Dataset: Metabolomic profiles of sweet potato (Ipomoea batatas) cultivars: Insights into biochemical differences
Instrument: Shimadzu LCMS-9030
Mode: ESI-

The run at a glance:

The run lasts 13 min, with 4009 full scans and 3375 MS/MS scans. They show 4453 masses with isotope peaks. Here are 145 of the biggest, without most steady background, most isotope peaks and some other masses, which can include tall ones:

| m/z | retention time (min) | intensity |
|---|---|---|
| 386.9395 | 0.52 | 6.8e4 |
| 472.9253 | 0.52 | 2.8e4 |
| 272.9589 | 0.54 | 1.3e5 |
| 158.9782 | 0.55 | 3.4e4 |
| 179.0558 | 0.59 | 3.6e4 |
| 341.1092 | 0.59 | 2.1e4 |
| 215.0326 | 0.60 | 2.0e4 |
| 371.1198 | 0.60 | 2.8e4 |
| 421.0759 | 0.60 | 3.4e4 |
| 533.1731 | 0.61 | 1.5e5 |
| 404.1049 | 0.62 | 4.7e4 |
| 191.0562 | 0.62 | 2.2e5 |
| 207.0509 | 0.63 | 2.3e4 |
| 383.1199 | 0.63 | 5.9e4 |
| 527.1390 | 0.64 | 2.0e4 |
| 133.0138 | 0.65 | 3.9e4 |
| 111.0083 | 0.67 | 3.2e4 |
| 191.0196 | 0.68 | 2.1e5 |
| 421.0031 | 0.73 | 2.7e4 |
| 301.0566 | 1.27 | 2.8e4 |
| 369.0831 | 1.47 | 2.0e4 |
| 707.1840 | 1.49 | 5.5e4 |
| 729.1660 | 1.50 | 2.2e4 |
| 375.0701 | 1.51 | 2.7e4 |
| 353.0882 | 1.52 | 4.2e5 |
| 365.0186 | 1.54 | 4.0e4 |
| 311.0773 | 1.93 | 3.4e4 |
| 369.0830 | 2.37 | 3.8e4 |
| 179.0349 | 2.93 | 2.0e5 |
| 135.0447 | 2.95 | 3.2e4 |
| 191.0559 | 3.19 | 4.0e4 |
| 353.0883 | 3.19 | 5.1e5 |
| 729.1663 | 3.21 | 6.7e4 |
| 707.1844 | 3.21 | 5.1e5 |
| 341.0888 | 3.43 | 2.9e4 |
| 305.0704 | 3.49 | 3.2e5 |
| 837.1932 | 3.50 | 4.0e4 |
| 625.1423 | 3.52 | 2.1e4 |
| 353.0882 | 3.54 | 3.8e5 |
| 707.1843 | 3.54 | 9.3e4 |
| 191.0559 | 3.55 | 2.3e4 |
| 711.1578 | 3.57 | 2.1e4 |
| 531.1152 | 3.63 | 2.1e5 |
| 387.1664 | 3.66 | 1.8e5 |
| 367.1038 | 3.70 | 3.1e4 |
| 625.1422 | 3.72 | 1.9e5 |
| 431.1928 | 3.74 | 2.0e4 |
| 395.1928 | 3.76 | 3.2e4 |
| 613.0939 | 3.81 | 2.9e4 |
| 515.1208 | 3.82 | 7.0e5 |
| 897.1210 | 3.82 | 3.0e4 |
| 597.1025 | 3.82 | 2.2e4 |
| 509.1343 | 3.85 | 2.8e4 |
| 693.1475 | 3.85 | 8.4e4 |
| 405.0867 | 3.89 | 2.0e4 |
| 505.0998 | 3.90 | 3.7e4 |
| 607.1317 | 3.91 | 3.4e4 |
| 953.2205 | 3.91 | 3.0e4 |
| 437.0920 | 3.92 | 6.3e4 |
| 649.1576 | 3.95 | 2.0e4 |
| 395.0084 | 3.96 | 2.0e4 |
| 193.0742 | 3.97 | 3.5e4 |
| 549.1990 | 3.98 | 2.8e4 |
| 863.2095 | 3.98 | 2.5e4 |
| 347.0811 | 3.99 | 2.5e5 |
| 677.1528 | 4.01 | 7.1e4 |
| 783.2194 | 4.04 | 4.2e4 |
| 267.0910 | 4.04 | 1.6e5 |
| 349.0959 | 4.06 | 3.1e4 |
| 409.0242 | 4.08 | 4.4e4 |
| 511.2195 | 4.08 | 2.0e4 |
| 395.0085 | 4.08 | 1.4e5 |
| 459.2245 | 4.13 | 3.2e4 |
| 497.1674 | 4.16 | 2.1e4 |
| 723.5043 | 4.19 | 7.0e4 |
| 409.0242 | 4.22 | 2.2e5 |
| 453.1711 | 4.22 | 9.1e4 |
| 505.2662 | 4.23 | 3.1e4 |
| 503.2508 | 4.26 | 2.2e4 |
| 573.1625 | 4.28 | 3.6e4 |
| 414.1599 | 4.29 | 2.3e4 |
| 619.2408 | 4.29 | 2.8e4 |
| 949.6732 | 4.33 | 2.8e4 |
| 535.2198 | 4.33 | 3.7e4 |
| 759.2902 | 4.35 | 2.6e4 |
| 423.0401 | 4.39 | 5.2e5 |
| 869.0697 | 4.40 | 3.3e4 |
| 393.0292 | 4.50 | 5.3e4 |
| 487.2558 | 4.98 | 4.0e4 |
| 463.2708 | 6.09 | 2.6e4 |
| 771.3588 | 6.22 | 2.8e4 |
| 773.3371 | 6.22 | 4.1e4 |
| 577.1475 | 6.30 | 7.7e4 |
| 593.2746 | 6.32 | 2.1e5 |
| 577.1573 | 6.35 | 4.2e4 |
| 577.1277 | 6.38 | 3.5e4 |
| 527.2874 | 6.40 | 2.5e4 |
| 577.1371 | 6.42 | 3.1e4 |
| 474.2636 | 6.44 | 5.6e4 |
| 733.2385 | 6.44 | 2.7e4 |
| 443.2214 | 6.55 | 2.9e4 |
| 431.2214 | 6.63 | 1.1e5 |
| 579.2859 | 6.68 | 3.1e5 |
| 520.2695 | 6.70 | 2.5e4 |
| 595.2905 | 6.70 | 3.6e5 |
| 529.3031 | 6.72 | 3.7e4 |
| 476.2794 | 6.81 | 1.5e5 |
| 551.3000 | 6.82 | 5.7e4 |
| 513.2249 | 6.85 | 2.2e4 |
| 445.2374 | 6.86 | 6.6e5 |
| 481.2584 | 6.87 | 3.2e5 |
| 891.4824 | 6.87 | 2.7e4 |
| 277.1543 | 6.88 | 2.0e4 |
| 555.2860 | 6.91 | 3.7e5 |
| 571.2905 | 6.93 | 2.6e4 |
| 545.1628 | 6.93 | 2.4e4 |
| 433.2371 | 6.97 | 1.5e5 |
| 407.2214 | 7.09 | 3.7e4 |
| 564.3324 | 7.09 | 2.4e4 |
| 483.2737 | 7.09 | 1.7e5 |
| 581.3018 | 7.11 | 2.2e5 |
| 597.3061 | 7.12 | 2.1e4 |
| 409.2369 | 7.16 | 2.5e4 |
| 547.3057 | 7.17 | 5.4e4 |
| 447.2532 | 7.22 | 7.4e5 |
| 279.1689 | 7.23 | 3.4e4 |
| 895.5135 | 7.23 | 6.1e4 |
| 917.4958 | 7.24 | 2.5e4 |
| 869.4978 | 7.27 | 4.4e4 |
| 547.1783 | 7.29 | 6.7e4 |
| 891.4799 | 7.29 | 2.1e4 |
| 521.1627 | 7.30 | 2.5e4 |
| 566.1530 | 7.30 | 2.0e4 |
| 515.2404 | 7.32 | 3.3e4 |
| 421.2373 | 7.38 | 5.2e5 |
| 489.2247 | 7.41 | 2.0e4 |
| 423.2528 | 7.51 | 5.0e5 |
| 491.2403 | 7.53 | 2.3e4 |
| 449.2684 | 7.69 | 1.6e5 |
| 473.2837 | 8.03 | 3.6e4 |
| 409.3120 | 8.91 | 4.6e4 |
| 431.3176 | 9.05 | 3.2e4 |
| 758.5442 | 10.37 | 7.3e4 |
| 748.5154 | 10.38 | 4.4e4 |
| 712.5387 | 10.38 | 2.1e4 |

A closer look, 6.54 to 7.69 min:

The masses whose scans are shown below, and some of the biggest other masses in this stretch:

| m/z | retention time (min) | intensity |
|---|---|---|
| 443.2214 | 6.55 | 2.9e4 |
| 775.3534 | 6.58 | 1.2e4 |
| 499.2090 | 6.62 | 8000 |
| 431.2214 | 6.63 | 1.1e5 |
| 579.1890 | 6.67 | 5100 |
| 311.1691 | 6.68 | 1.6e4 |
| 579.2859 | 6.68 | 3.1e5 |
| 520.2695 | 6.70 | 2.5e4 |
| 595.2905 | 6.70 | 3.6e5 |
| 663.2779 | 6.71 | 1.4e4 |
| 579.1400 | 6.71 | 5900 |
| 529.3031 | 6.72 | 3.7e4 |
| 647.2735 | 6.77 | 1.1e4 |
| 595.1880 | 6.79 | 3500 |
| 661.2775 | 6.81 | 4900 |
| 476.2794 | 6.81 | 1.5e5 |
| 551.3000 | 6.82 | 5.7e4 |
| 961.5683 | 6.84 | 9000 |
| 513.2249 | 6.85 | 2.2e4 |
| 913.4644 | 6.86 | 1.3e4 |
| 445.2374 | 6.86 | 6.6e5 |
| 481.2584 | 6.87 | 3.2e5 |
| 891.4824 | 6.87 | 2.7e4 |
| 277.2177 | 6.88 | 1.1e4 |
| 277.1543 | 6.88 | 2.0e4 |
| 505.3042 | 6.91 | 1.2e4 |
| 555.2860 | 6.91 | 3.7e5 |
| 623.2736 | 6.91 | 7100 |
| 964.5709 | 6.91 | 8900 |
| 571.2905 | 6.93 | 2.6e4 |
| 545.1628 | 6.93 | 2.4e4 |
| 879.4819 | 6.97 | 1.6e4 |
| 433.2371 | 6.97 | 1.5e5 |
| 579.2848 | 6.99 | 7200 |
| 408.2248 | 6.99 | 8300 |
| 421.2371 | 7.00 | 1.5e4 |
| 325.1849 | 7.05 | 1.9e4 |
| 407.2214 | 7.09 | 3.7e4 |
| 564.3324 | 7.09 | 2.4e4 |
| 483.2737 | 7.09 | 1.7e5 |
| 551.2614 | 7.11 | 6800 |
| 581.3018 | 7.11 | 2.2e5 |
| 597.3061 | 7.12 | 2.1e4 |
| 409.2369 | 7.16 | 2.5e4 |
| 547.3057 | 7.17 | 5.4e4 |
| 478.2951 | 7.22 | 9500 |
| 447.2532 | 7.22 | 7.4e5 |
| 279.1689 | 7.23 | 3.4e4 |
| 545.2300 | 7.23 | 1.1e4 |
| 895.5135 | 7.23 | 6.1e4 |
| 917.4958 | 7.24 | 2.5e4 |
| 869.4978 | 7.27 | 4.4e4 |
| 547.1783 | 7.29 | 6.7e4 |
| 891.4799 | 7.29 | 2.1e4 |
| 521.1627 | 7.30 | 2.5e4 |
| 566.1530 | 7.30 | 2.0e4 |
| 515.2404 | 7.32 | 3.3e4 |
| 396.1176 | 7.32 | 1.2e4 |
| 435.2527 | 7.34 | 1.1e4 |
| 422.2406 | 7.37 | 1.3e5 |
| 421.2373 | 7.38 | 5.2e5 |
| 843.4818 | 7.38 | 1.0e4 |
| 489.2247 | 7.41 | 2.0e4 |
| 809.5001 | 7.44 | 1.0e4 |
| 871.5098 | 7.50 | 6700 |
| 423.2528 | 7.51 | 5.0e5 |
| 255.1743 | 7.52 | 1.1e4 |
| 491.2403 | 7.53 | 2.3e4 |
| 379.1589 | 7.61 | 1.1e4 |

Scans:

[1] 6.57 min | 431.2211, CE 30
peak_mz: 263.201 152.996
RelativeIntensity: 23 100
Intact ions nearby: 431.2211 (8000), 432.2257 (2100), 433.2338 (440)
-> Likely the lipid LPA 18:3 (C21H37O7P, [M-H]-).
Annotated peaks: 263.201: C17H27O2- | 152.996: C3H6O5P-

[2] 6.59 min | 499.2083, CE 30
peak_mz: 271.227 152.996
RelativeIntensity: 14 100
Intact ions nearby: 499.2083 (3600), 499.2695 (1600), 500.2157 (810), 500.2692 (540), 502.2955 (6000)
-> Elutes with scan 1, and together they fit one molecule, C21H37O7P, as [M-H]- there and [M-H+HCOONa]- here. Likely the lipid LPA 18:3 (C21H37O7P, [M-H+HCOONa]-). Another ion of the same compound would help confirm this.
Annotated peaks: 271.227: C16H31O3-

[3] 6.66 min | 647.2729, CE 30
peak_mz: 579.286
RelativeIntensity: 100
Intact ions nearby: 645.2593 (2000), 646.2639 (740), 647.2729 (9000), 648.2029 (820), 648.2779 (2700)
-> Composition C28H48NaO13S-; not identified further. Another ion of the same compound would help confirm this.

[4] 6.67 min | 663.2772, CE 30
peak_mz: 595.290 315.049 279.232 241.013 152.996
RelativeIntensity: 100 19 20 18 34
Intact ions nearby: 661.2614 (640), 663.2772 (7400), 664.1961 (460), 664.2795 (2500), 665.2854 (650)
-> Composition C28H49NaO14P-; not identified further. Another ion of the same compound would help confirm this.

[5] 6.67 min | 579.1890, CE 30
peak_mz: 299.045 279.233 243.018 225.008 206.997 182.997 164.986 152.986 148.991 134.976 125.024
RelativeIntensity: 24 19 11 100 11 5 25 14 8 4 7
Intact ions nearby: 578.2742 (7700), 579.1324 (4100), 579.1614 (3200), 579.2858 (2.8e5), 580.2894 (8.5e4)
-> Fragments with one fitting formula: 125.024 C6H5O3-. Candidate ion formulas, none certain: C23H37N2O11P2- 0.12. The spectrum may be mixed.

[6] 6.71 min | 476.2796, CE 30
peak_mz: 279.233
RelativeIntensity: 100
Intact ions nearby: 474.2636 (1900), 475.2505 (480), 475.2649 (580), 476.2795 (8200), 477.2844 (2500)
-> Ion C23H43NO7P-, likely [M-H]- of C23H44NO7P; structure open. Class: Glycerophospholipids.
Annotated peaks: 279.233: C18H31O2-

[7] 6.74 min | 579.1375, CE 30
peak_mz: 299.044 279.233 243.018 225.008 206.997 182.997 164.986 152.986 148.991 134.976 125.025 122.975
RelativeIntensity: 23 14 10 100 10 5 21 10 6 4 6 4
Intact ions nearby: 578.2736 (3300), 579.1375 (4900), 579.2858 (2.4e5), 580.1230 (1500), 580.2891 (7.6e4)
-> Fragments with one fitting formula: 125.025 C6H5O3-. Candidate ion formulas, none certain: C18H33N2O15P2- 0.10. The spectrum may be mixed.

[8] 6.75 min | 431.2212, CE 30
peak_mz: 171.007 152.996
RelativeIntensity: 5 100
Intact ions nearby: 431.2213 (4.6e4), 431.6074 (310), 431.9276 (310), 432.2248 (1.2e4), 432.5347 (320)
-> Ion C21H36O7P-, likely [M-H]- of C21H37O7P; structure open. Class: Glycerophospholipids.
Annotated peaks: 171.007: C3H8O6P- | 152.996: C3H6O5P-

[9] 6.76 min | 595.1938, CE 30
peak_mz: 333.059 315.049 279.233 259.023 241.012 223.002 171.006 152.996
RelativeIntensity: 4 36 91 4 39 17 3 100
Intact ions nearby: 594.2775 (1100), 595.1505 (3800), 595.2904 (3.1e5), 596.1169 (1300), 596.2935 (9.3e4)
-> Candidate ion formulas, none certain: C21H41O15P2- 0.66. If right, neutral C21H42O15P2, [M-H]-. Assuming C21H41O15P2-: fragments: 279.233 C18H31O2-, 241.012 C6H10O8P-, 223.002 C6H8O7P-, 152.996 C3H6O5P-. The spectrum may be mixed.

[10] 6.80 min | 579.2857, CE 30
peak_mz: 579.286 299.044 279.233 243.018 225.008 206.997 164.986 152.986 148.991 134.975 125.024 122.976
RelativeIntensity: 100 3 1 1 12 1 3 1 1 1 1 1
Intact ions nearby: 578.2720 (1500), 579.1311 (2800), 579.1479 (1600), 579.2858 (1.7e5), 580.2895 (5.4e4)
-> Likely the lipid SQMG 18:2 (C27H48O11S, [M-H]-).
Annotated peaks: 579.286: C27H47O11S- precursor | 299.044: C9H15O9S- | 279.233: C18H31O2- | 243.018: C6H11O8S- | 225.008: C6H9O7S- | 206.997: C6H7O6S- | 164.986: C4H5O5S- | 152.986: C3H5O5S- | 148.991: C4H5O4S- | 134.975: C3H3O4S- | 125.024: C6H5O3- | 122.976: C2H3O4S-

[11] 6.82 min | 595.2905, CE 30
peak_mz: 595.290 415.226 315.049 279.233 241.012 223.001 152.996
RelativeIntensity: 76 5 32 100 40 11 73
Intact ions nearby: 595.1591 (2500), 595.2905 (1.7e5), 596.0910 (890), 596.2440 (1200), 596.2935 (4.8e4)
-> Fragments are those of a lysophosphatidylinositol. Mass fits LPI 18:2, C27H49O12P, as [M-H]-.
Annotated peaks: 595.290: C27H48O12P- precursor | 415.226: C21H36O6P- | 315.049: C9H16O10P- | 279.233: C18H31O2- | 241.012: C6H10O8P- | 223.001: C6H8O7P- | 152.996: C3H6O5P-

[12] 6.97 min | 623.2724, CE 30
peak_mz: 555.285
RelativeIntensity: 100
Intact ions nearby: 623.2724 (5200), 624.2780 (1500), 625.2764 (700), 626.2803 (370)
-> Composition C26H48NaO13S-; not identified further. Class: Glycerolipids. Another ion of the same compound would help confirm this.
Annotated peaks: 555.285: C25H47O11S-

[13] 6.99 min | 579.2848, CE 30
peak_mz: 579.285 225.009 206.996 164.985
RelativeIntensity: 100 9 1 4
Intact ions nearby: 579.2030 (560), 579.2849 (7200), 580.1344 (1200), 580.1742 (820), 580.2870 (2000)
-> Ion formula probably C27H47O11S-.

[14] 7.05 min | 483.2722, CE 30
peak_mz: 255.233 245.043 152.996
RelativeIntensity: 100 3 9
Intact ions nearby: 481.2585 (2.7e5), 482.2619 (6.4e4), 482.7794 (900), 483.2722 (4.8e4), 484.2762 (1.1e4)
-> LPG 16:0, C22H45O9P, [M-H]-; lysophosphatidylglycerol by its class-specific fragments. Branching and the place of the chain on the backbone are not determined.
Annotated peaks: 255.233: C16H31O2- | 152.996: C3H6O5P-

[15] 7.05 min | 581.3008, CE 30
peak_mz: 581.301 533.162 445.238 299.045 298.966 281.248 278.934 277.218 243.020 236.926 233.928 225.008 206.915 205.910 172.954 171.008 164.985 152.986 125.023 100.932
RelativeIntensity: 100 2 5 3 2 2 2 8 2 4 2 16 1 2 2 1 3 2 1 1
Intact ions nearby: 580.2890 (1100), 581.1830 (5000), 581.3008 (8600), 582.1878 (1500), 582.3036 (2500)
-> Tentatively the lipid SQMG 18:1 (C27H50O11S, [M-H]-).
Annotated peaks: 581.301: C27H49O11S- precursor | 281.248: C18H33O2- | 277.218: C18H29O2- | 225.008: C6H9O7S- | 164.985: C4H5O5S- | 152.986: C3H5O5S-

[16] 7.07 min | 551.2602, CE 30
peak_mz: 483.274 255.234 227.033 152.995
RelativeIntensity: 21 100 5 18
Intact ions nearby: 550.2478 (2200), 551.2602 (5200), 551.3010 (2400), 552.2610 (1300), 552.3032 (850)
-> Elutes with scan 14, and the two masses fit one molecule, C22H45O9P, as [M-H]- there and [M-H+HCOONa]- here. That would make the ion C23H45NaO11P-.

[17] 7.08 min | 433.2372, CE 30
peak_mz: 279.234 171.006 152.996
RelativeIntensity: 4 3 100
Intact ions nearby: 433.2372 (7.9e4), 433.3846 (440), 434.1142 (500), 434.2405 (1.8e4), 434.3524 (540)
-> Composition C21H38O7P-; not identified further. Class: Glycerophospholipids.
Annotated peaks: 152.996: C3H6O5P-

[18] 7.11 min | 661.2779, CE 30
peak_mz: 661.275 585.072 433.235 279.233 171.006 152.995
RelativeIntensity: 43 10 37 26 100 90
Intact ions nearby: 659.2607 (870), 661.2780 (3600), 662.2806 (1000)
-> Candidate ion formulas, none certain: C34H46O11P- 0.25.

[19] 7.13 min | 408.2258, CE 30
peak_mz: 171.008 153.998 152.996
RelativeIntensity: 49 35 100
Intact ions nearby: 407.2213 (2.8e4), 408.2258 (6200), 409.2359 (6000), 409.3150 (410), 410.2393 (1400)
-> Likely the lipid LPA 16:1 (C19H37O7P, [M-H]-). The selected precursor is its M+1 isotope peak.

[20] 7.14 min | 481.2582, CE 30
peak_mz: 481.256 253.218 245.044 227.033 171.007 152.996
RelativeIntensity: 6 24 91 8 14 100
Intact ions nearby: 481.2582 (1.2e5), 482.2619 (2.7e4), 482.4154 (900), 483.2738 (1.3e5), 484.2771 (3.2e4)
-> Level 3: LPG 16:1 | C22H43O9P | [M-H]-. The chain is known only by its carbons and double bonds.
Annotated peaks: 481.256: C22H42O9P- precursor | 253.218: C16H29O2- | 245.044: C6H14O8P- | 171.007: C3H8O6P- | 152.996: C3H6O5P-

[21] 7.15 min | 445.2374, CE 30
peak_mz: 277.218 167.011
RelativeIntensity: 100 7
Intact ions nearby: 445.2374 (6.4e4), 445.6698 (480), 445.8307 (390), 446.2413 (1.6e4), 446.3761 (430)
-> Ion C22H38O7P-, likely [M-H]- of C22H39O7P; structure open. Class: Glycerophospholipids.
Possible structures for C22H39O7P [M-H]- (probability): CCC=CCC=CCC=CCCCCCCCC(=O)OCC(O)COP(=O)(O)OC (in silico) (0.13) | CCC=CCC=CCC=CCCCCCCCC(=O)OC(CO)COP(=O)(O)OC (in silico) (0.04) | other (0.83)
Annotated peaks: 277.218: C18H29O2- | 167.011: C4H8O5P-

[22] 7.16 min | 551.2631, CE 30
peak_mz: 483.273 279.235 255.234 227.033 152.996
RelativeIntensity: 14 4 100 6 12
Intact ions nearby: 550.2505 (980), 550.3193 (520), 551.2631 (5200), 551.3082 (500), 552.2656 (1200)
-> Comes out with scan 14, and together they fit one molecule, C22H45O9P, as [M-H]- there and [M-H+HCOONa]- here. Likely the lipid LPG 16:0 (C22H45O9P, [M-H+HCOONa]-). Another ion of the same compound would help confirm this.
Annotated peaks: 483.273: C22H44O9P- | 255.234: C16H31O2-

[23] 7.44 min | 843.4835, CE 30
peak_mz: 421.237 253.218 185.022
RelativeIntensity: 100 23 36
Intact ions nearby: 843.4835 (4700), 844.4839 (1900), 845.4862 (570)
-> Composition C40H77O14P2-; not identified further. Class: Glycerophospholipids. Another ion of the same compound would help confirm this.
Annotated peaks: 421.237: C27H33O4- | 253.218: C16H29O2- | 185.022: C4H10O6P-

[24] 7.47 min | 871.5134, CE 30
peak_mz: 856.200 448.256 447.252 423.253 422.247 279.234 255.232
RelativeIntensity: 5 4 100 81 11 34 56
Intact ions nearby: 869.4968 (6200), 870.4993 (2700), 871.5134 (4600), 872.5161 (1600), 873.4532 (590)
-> Ion formula probably C42H81O14P2-. Another ion of the same compound would help confirm this.
Annotated peaks: 255.232: C16H31O2-

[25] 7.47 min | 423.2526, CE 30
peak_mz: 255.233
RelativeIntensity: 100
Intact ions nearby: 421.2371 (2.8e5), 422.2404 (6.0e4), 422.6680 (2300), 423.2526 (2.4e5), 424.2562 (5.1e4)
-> [M-H]- of C20H41O7P; a weak lead is CCCCCCCCCCCCCCCC(=O)OCC(O)COP(=O)(O)OC or something close to it. Class: Glycerophospholipids.
Annotated peaks: 255.233: C16H31O2-

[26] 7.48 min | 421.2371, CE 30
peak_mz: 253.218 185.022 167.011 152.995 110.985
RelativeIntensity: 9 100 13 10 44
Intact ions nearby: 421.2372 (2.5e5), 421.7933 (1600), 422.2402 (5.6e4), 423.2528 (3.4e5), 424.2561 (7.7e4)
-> Ion C20H38O7P-, likely [M-H]- of C20H39O7P; structure open. Class: Glycerophospholipids.
Possible structures for C20H39O7P [M-H]- (probability): CCCCCCC=CCCCCCCCC(=O)OCC(O)COP(=O)(O)OC (in silico) (0.17) | other (0.83)
Annotated peaks: 253.218: C16H29O2- | 185.022: C4H10O6P- | 167.011: C4H8O5P- | 152.995: C3H6O5P- | 110.985: CH4O4P-

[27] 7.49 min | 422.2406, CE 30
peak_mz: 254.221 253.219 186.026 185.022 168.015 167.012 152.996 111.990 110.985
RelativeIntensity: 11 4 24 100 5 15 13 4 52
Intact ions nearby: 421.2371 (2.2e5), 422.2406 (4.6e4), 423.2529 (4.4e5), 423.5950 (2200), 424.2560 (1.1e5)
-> Ion C20H38O7P-, likely [M-H]- of C20H39O7P; structure open. Class: Glycerophospholipids. The selected precursor is its M+1 isotope peak.

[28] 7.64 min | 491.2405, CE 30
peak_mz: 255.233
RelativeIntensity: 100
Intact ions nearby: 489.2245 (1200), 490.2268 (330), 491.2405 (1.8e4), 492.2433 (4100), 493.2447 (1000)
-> Comes out with scan 25, and the two masses fit one molecule, C20H41O7P, as [M-H]- there and [M-H+HCOONa]- here. The ion is then C21H41NaO9P-.
Annotated peaks: 255.233: C16H31O2-

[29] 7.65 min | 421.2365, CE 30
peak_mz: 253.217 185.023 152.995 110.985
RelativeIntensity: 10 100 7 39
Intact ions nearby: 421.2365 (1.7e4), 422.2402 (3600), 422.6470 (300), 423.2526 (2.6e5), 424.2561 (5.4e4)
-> Ion C20H38O7P-, likely [M-H]- of C20H39O7P; structure open. Class: Glycerophospholipids.
Possible structures for C20H39O7P [M-H]- (probability): CCCCCCC=CCCCCCCCC(=O)OCC(O)COP(=O)(O)OC (in silico) (0.17) | other (0.83)
Annotated peaks: 253.217: C16H29O2- | 185.023: C4H10O6P- | 152.995: C3H6O5P- | 110.985: CH4O4P-

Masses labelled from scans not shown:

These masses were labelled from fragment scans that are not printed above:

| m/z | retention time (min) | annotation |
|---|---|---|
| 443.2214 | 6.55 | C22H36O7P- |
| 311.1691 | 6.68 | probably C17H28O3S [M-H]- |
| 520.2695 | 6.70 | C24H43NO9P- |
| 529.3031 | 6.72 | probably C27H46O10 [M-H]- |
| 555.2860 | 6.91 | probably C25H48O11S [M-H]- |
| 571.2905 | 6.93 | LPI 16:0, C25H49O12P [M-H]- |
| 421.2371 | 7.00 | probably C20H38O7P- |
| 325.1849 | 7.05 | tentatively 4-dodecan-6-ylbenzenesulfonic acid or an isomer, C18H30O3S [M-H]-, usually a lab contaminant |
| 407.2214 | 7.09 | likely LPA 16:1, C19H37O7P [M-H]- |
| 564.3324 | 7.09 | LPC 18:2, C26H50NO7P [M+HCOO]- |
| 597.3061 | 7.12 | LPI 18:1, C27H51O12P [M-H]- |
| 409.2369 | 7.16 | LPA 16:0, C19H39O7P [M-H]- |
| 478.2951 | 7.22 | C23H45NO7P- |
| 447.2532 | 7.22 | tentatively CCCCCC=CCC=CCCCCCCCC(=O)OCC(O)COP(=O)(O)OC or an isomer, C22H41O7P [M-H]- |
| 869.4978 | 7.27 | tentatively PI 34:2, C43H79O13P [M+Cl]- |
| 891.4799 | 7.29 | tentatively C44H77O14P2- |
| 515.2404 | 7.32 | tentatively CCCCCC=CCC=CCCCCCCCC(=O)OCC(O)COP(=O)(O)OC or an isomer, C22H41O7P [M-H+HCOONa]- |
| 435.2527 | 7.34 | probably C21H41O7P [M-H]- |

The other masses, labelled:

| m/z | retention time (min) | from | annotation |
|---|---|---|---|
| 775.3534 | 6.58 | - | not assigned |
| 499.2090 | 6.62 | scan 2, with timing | probably [M-H+HCOONa]- of the molecule that gives 431.2214 (likely LPA 18:3) |
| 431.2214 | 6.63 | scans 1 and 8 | likely LPA 18:3, C21H37O7P [M-H]- |
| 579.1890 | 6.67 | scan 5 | not assigned |
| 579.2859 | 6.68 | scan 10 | likely SQMG 18:2, C27H48O11S [M-H]- |
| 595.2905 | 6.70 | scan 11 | LPI 18:2, C27H49O12P [M-H]- |
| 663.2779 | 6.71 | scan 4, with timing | probably [M-H+HCOONa]- of the molecule that gives 595.2905 (LPI 18:2) |
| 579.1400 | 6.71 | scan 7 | not assigned |
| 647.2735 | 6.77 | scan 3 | probably C28H48NaO13S- |
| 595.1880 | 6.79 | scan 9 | not assigned |
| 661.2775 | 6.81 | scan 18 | not assigned |
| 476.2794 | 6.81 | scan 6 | probably C23H44NO7P [M-H]- |
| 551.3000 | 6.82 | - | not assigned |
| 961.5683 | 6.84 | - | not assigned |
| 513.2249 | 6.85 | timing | probably [M-H+HCOONa]- of the molecule that gives 445.2374 (C22H39O7P) |
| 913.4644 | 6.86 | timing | probably [2M+Na-2H]- of the molecule that gives 445.2374 (C22H39O7P) |
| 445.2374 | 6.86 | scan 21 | probably C22H39O7P [M-H]- |
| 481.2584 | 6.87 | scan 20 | LPG 16:1, C22H43O9P [M-H]- |
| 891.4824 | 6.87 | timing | probably [2M-H]- of the molecule that gives 445.2374 (C22H39O7P) |
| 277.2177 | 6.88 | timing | probably an in-source fragment of the molecule that gives 445.2374 (C22H39O7P) |
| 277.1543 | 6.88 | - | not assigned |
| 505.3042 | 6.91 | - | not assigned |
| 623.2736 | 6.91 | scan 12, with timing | probably [M-H+HCOONa]- of the molecule that gives 555.2860 (C25H48O11S) |
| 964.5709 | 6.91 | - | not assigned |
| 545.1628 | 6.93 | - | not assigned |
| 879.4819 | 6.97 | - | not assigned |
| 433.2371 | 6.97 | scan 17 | C21H38O7P- |
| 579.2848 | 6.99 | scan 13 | tentatively C27H47O11S- |
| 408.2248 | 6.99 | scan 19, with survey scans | probably an isotope peak of 407.2214 |
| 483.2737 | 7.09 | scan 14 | LPG 16:0, C22H45O9P [M-H]- |
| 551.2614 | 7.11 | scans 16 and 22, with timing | probably [M-H+HCOONa]- of the molecule that gives 483.2737 (LPG 16:0) |
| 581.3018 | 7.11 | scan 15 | tentatively SQMG 18:1, C27H50O11S [M-H]- |
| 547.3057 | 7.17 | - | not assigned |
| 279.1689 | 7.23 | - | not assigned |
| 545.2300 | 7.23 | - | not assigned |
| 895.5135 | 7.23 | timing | probably [2M-H]- of the molecule that gives 447.2532 (tentatively CCCCCC=CCC=CCCCCCCCC(=O)OCC(O)COP(=O)(O)OC or an isomer) |
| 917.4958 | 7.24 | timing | probably [2M+Na-2H]- of the molecule that gives 447.2532 (tentatively CCCCCC=CCC=CCCCCCCCC(=O)OCC(O)COP(=O)(O)OC or an isomer) |
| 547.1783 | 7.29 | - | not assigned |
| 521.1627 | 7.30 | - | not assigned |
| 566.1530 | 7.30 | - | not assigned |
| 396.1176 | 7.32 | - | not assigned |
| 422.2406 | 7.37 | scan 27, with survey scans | probably an isotope peak of 421.2373 |
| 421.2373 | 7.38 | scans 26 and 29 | probably C20H39O7P [M-H]- |
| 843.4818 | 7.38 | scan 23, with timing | probably [2M-H]- of the molecule that gives 421.2373 (C20H39O7P) |
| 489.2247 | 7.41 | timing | probably [M-H+HCOONa]- of the molecule that gives 421.2373 (C20H39O7P) |
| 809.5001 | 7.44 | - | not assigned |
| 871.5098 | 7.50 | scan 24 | tentatively C42H81O14P2- |
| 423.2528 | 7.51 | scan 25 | tentatively CCCCCCCCCCCCCCCC(=O)OCC(O)COP(=O)(O)OC or an isomer, C20H41O7P [M-H]- |
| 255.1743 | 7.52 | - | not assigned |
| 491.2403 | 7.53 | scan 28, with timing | probably [M-H+HCOONa]- of the molecule that gives 423.2528 (tentatively CCCCCCCCCCCCCCCC(=O)OCC(O)COP(=O)(O)OC or an isomer) |
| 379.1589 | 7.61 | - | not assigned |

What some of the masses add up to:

- At 6.63 min, 2 masses probably come from one molecule, likely LPA 18:3 (C21H37O7P): 431.2214 [M-H]- and 499.2090 [M-H+HCOONa]-.
- At 6.70 min, 2 masses probably come from one molecule, LPI 18:2 (C27H49O12P): 595.2905 [M-H]- and 663.2779 [M-H+HCOONa]-.
- At 6.86 min, 5 masses probably come from one molecule, C22H39O7P: 445.2374 [M-H]-, 513.2249 [M-H+HCOONa]-, 891.4824 [2M-H]-, 913.4644 [2M+Na-2H]- and 277.2177 fragment.
- At 6.91 min, 2 masses probably come from one molecule, C25H48O11S: 555.2860 [M-H]- and 623.2736 [M-H+HCOONa]-.
- At 7.09 min, 2 masses probably come from one molecule, LPG 16:0 (C22H45O9P): 483.2737 [M-H]- and 551.2614 [M-H+HCOONa]-.
- At 7.22 min, 3 masses probably come from one molecule, tentatively CCCCCC=CCC=CCCCCCCCC(=O)OCC(O)COP(=O)(O)OC or an isomer (C22H41O7P): 447.2532 [M-H]-, 895.5135 [2M-H]- and 917.4958 [2M+Na-2H]-.
- At 7.38 min, 3 masses probably come from one molecule, C20H39O7P: 421.2373 [M-H]-, 489.2247 [M-H+HCOONa]- and 843.4818 [2M-H]-.
- At 7.51 min, 2 masses probably come from one molecule, tentatively CCCCCCCCCCCCCCCC(=O)OCC(O)COP(=O)(O)OC or an isomer (C20H41O7P): 423.2528 [M-H]- and 491.2403 [M-H+HCOONa]-.